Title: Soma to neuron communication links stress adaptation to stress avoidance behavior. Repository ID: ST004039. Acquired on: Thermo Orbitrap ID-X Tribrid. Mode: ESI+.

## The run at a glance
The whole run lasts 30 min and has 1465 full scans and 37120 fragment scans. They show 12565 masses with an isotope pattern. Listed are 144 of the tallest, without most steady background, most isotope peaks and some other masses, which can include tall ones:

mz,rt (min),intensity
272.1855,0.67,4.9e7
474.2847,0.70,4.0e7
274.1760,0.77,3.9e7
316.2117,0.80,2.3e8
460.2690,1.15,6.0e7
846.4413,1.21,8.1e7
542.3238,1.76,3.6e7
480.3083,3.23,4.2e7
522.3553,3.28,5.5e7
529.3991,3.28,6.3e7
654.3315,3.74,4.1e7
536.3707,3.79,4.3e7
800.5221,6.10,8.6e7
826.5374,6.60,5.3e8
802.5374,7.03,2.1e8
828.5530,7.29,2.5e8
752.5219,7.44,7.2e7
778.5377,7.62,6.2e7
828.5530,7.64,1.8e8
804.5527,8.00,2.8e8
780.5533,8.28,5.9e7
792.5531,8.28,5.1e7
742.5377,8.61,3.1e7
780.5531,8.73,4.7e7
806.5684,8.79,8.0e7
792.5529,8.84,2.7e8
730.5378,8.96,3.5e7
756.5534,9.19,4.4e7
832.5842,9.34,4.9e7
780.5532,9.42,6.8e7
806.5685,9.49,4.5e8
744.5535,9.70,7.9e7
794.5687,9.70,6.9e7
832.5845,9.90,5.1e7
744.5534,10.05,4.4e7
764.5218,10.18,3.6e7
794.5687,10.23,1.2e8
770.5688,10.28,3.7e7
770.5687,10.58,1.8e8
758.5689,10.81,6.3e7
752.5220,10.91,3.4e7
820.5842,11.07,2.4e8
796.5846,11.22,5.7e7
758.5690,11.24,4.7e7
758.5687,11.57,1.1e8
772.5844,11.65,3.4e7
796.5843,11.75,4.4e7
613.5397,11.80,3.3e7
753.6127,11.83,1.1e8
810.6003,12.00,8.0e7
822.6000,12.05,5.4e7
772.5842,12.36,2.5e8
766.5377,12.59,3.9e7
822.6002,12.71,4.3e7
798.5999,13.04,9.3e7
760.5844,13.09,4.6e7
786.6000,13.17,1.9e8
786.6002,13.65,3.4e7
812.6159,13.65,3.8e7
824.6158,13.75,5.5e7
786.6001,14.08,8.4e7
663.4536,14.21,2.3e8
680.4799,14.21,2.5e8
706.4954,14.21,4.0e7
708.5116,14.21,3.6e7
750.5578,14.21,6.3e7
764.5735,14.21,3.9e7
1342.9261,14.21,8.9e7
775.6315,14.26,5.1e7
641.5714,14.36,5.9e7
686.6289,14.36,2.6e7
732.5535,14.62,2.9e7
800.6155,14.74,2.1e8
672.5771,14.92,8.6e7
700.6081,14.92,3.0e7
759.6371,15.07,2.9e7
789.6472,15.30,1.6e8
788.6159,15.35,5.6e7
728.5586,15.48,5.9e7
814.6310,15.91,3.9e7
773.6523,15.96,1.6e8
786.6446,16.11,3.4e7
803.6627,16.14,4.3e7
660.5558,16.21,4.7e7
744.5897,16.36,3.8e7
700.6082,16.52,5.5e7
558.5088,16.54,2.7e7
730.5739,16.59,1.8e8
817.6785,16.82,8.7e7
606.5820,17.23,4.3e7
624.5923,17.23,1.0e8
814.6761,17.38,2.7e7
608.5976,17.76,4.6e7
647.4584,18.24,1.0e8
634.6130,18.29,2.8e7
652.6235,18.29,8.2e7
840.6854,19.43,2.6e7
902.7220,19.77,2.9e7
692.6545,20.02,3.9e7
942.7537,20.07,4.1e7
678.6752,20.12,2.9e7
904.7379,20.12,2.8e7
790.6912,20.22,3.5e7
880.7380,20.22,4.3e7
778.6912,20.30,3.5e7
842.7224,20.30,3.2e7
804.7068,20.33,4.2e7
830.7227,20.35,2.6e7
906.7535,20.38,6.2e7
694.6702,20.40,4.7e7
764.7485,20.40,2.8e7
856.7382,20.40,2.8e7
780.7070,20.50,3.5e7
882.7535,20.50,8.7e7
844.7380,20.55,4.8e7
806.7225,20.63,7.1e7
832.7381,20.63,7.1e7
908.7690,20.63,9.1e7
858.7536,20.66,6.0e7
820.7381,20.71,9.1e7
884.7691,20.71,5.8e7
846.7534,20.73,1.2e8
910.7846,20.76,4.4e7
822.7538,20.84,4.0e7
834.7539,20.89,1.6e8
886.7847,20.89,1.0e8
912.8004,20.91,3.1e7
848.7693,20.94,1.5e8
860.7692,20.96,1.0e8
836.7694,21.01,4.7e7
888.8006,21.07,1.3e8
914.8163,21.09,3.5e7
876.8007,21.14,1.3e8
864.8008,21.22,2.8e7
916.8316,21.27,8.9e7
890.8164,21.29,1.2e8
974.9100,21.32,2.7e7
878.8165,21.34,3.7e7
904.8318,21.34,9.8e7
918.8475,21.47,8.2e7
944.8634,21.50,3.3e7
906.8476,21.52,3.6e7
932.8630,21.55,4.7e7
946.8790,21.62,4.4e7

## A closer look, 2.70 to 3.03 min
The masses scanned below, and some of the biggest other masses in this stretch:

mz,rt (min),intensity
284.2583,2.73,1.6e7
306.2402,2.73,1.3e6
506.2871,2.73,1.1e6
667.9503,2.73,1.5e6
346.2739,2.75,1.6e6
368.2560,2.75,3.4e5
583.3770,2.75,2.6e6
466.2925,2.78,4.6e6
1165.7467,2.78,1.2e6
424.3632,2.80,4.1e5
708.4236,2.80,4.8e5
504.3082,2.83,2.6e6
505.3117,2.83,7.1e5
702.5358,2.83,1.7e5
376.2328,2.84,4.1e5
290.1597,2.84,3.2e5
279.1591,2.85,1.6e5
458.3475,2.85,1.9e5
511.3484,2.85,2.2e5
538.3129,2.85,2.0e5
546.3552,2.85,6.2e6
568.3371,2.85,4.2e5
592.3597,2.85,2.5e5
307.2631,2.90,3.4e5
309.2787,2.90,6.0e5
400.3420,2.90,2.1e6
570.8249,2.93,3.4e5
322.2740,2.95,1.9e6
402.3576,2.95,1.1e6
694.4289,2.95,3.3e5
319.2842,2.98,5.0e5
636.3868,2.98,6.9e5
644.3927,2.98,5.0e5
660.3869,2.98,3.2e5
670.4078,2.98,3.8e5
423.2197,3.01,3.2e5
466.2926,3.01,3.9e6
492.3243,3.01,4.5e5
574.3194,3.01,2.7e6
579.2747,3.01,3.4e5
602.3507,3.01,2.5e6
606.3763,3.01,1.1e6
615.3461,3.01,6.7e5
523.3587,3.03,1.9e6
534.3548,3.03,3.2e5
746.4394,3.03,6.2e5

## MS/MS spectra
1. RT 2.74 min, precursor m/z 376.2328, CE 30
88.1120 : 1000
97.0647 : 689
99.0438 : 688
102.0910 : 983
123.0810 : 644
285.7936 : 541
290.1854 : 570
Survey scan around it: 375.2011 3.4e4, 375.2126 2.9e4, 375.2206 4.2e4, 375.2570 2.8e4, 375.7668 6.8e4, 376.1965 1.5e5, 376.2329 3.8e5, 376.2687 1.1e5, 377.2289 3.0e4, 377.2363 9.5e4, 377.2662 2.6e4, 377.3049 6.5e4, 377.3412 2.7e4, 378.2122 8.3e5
Ion formula C18H34NO7+; adduct and structure open. This scan alone may not settle the call. (p = 0.91).
Peak formulas, by exact mass: 88.1120 C5H14N+; 97.0647 C6H9O+; 99.0438 C5H7O2+; 102.0910 C5H12NO+; 123.0810 C8H11O+

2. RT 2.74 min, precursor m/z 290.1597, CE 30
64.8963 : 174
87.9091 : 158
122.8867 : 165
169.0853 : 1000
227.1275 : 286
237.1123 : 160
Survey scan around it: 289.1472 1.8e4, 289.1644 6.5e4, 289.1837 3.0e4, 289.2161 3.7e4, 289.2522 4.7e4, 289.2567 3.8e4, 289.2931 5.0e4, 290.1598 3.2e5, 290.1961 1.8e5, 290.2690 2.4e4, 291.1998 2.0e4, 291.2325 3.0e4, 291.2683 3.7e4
Ion formula probably C13H24NO6+. (p = 0.71).
Peak formulas, by exact mass: 169.0853 C9H13O3+; 227.1275 C12H19O4+ (CH5NO2 lost); 237.1123 C13H17O4+ (2 H2O + NH3 lost)

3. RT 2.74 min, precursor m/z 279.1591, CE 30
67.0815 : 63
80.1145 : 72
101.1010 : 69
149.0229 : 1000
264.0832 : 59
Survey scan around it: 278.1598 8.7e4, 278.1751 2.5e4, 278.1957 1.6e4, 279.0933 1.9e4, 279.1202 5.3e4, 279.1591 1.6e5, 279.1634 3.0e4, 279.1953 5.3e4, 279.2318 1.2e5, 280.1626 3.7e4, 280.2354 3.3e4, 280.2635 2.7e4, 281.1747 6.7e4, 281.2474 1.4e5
Likely formula C16H22O4 ([M+H]+, ion C16H23O4+). (p = 0.78) Class: Benzene and substituted derivatives. The spectrum may be mixed.
Peak formulas, by exact mass: 149.0229 C8H5O3+
Structure candidates for C16H22O4 [M+H]+, most likely first: Dibutyl phthalate, CCCCOC(=O)c1ccccc1C(=O)OCCCC, p=34%; Diisobutyl phthalate, CC(C)COC(=O)c1ccccc1C(=O)OCC(C)C, p=4%; Octyl hydrogen phthalate, CCCCCCCCOC(=O)c1ccccc1C(=O)O, p=4%; none of these, p=58%

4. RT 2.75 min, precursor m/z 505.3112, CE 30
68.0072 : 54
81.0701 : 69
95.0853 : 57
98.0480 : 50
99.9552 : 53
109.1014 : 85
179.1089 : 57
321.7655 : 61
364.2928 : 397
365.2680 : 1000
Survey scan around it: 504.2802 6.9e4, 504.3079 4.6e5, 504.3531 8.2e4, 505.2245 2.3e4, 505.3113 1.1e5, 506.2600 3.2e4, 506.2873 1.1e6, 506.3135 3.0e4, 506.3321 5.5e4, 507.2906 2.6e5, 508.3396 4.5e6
Ion formula probably C25H47NO7P+. What was isolated is the M+1 isotope of that ion. (p = 0.73)

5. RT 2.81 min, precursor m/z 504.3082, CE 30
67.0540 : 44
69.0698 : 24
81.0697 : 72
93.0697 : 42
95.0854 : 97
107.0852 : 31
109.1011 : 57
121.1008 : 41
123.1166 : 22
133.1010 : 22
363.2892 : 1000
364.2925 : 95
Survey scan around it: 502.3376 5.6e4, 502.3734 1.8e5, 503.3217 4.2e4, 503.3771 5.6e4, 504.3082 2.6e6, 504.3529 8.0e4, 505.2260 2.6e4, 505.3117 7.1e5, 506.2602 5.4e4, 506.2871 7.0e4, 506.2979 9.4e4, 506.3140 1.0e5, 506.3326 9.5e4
Level 3: LPE 20:3 | C25H46NO7P | [M+H]+.
Peak formulas, by exact mass: 67.0540 C5H7+; 81.0697 C6H9+; 93.0697 C7H9+; 95.0854 C7H11+; 109.1011 C8H13+; 121.1008 C9H13+; 363.2892 C23H39O3+

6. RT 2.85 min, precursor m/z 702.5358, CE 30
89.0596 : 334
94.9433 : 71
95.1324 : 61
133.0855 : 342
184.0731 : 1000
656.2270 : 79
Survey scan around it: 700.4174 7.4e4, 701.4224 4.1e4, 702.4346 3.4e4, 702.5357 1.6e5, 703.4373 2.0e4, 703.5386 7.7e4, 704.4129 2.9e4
Small ions: 133.0855 C6H13O3+, 89.0596 C4H9O2+. Formula: undetermined. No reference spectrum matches.

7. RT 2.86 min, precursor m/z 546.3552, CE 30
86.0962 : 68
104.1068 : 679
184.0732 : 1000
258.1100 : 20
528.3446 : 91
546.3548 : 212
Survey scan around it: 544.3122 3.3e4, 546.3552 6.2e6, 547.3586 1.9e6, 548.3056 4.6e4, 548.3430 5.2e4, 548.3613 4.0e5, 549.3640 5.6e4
Fragments are those of a lysophosphatidylcholine. Mass fits LPC 20:3, C28H52NO7P, as [M+H]+.
Peak formulas, by exact mass: 86.0962 C5H12N+; 104.1068 C5H14NO+; 184.0732 C5H15NO4P+; 528.3446 C28H51NO6P+ (H2O lost); 546.3548 precursor

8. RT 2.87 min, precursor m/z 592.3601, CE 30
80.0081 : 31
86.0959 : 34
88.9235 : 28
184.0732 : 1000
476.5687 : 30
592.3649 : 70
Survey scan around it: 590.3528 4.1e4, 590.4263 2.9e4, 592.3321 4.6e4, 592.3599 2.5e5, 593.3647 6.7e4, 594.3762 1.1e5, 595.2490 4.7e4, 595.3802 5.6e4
Likely formula C29H56NO10P ([M+H-H2O]+, ion C29H55NO9P+). (p = 0.72).
Peak formulas, by exact mass: 184.0732 C5H15NO4P+; 592.3649 precursor

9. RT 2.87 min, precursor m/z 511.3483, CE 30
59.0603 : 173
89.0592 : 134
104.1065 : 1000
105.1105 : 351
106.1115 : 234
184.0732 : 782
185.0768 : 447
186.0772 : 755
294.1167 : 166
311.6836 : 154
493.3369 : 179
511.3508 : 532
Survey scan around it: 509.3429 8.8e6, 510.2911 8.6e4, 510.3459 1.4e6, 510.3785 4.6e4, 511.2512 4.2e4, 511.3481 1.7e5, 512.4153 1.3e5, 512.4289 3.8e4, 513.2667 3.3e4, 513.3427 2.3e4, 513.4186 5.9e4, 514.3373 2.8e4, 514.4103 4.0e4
Mass differences fit H2O to 493.3369. Small ions: 104.1065 C5H14NO+, 89.0592 C4H9O2+, 59.0603 C2H7N2+. Formula: undetermined. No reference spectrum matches.

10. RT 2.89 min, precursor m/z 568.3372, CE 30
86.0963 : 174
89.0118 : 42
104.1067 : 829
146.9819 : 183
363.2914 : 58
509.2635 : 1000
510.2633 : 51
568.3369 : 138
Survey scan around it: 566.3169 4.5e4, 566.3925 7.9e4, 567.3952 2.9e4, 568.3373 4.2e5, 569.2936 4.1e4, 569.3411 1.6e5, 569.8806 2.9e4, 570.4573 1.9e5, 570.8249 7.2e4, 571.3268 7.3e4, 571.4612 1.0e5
Appears at about the same time as scan 7, and together they fit one molecule, C28H52NO7P, as [M+H]+ there and [M+Na]+ here. The ion is then C28H52NNaO7P+.
Peak formulas, by exact mass: 86.0963 C5H12N+; 104.1067 C5H14NO+; 146.9819 C2H5NaO4P+; 509.2635 C25H43NaO7P+ (C3H9N lost); 568.3369 precursor

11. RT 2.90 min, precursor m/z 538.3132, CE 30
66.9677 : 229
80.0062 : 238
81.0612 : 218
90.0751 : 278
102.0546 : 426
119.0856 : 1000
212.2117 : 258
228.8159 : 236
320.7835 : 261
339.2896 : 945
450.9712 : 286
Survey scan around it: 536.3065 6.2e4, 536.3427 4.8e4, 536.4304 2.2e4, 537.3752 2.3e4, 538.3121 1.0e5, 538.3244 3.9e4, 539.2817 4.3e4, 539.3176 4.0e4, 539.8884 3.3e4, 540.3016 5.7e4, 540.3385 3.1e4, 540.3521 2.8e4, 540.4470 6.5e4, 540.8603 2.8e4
Small ions: 119.0856 C9H11+, 102.0546 C4H8NO2+. Formula: undetermined. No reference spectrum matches.

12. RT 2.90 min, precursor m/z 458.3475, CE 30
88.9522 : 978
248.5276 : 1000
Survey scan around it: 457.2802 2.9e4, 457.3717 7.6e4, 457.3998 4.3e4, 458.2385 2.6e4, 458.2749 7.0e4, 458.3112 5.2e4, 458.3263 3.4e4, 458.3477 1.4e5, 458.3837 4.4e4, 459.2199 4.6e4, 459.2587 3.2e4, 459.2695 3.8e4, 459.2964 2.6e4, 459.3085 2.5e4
Ion formula probably C25H48NO6+. This scan alone may not settle the call. Much of the strong signal is not assigned to this ion. The spectrum may be mixed.

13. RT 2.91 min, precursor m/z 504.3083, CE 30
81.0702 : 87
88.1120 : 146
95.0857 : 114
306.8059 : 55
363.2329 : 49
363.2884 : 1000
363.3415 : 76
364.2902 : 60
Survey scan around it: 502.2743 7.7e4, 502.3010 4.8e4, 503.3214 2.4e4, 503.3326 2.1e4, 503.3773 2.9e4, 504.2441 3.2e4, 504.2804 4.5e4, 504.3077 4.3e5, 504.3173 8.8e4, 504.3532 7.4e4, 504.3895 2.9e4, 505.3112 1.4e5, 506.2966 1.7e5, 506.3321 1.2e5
LPE 20:3, C25H46NO7P, [M+H]+; lysophosphatidylethanolamine by its class-specific fragments.
Peak formulas, by exact mass: 81.0702 C6H9+; 88.1120 C5H14N+; 95.0857 C7H11+; 363.2884 C23H39O3+

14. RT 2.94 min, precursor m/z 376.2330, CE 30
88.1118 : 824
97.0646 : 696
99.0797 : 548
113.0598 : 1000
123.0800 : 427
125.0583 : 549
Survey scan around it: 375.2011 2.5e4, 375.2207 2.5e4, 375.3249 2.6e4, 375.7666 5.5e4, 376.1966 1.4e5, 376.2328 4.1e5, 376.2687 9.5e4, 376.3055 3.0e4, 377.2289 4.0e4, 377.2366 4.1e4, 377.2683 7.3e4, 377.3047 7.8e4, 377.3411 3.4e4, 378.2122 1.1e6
Ion formula probably C18H34NO7+. This scan alone may not settle the call. (p = 0.76).
Peak formulas, by exact mass: 88.1118 C5H14N+; 97.0646 C6H9O+; 99.0797 C6H11O+; 113.0598 C6H9O2+; 123.0800 C8H11O+

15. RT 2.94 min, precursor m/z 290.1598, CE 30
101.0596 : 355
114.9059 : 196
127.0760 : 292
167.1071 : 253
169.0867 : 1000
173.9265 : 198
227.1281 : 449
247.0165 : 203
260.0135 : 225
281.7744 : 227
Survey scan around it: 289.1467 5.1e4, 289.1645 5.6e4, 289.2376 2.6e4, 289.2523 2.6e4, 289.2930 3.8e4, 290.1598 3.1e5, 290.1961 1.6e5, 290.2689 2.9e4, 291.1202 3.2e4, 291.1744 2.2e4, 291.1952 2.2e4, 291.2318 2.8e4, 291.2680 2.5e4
Ion formula C13H24NO6+; adduct and structure open. This scan alone may not settle the call.

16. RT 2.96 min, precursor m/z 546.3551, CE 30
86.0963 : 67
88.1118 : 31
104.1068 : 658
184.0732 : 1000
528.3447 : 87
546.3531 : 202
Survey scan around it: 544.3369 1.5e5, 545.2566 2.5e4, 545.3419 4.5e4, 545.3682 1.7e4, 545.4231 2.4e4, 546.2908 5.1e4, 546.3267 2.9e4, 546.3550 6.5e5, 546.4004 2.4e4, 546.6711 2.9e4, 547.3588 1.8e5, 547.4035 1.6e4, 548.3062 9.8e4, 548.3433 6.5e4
Level 3: LPC 20:3 | C28H52NO7P | [M+H]+.
Peak formulas, by exact mass: 86.0963 C5H12N+; 104.1068 C5H14NO+; 184.0732 C5H15NO4P+; 528.3447 C28H51NO6P+ (H2O lost); 546.3531 precursor

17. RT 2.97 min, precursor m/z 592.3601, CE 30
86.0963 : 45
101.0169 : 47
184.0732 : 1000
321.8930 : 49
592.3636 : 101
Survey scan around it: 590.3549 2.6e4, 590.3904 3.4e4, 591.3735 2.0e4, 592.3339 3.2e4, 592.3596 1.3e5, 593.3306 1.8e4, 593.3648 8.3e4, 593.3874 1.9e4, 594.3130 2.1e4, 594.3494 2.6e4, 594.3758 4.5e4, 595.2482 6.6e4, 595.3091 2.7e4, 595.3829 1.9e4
Likely formula C29H56NO10P ([M+H-H2O]+, ion C29H55NO9P+). (p = 0.72).
Peak formulas, by exact mass: 86.0963 C5H12N+; 184.0732 C5H15NO4P+; 592.3636 precursor

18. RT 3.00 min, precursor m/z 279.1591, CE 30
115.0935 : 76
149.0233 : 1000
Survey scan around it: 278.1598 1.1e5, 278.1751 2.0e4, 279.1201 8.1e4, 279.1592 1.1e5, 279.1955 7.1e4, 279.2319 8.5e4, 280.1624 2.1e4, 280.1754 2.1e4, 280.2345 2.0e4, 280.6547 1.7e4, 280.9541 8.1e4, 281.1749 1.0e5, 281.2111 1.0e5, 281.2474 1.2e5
Ion formula C16H23O4+; adduct and structure open. This scan alone may not settle the call. (p = 0.98) The spectrum may be mixed.
Peak formulas, by exact mass: 149.0233 C8H5O3+
Structure candidates for C16H22O4 [M+H]+, most likely first: Diisobutyl phthalate, CC(C)COC(=O)c1ccccc1C(=O)OCC(C)C, p=23%; Dibutyl phthalate, CCCCOC(=O)c1ccccc1C(=O)OCCCC, p=11%; Octyl hydrogen phthalate, CCCCCCCCOC(=O)c1ccccc1C(=O)O, p=3%; none of these, p=63%

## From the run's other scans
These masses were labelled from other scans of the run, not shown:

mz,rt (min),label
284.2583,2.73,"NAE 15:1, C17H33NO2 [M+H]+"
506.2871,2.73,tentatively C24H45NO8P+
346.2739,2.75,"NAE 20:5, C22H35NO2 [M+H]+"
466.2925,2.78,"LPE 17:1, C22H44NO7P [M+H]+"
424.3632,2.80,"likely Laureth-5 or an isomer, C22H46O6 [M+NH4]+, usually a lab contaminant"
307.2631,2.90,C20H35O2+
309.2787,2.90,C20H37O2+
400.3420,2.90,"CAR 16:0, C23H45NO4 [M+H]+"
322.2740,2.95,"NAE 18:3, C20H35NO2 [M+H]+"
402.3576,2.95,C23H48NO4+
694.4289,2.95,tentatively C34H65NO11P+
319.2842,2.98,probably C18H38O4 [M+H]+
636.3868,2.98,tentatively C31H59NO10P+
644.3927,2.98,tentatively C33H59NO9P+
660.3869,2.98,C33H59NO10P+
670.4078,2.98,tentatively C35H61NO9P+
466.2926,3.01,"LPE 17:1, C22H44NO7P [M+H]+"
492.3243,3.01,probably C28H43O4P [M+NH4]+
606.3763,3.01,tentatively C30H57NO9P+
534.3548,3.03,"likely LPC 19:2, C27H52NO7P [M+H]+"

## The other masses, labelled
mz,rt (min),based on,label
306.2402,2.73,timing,probably [M+Na]+ of the molecule that gives 284.2583 (NAE 15:1)
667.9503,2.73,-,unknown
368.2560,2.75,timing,probably [M+Na]+ of the molecule that gives 346.2739 (NAE 20:5)
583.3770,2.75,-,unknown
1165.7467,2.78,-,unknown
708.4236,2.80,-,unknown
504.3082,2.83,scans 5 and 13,"LPE 20:3, C25H46NO7P [M+H]+"
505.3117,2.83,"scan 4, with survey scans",probably an isotope peak of 504.3082
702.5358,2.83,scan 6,unknown
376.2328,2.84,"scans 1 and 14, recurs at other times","probably C18H34NO7+ (perhaps background, or a peak's tail)"
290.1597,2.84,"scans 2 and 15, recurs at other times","tentatively C13H24NO6+ (perhaps background, or a peak's tail)"
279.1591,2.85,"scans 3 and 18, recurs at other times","probably C16H22O4 [M+H]+ (the spectrum may be mixed) (perhaps background, or a peak's tail)"
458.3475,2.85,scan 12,tentatively C25H48NO6+ (the spectrum may be mixed)
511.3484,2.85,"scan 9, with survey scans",probably an isotope peak of 508.3395
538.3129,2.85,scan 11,unknown
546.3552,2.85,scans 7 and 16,"LPC 20:3, C28H52NO7P [M+H]+"
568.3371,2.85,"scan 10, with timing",probably [M+Na]+ of the molecule that gives 546.3552 (LPC 20:3)
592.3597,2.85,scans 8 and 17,probably C29H56NO10P [M+H-H2O]+
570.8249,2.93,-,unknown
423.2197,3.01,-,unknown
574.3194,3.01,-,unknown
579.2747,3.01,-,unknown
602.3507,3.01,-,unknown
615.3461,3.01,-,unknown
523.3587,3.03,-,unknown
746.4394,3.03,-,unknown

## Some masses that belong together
- At 2.73 min, 2 masses probably come from one molecule, NAE 15:1 (C17H33NO2): 284.2583 [M+H]+ and 306.2402 [M+Na]+.
- At 2.75 min, 2 masses probably come from one molecule, NAE 20:5 (C22H35NO2): 346.2739 [M+H]+ and 368.2560 [M+Na]+.
- At 2.85 min, 2 masses probably come from one molecule, LPC 20:3 (C28H52NO7P): 546.3552 [M+H]+ and 568.3371 [M+Na]+.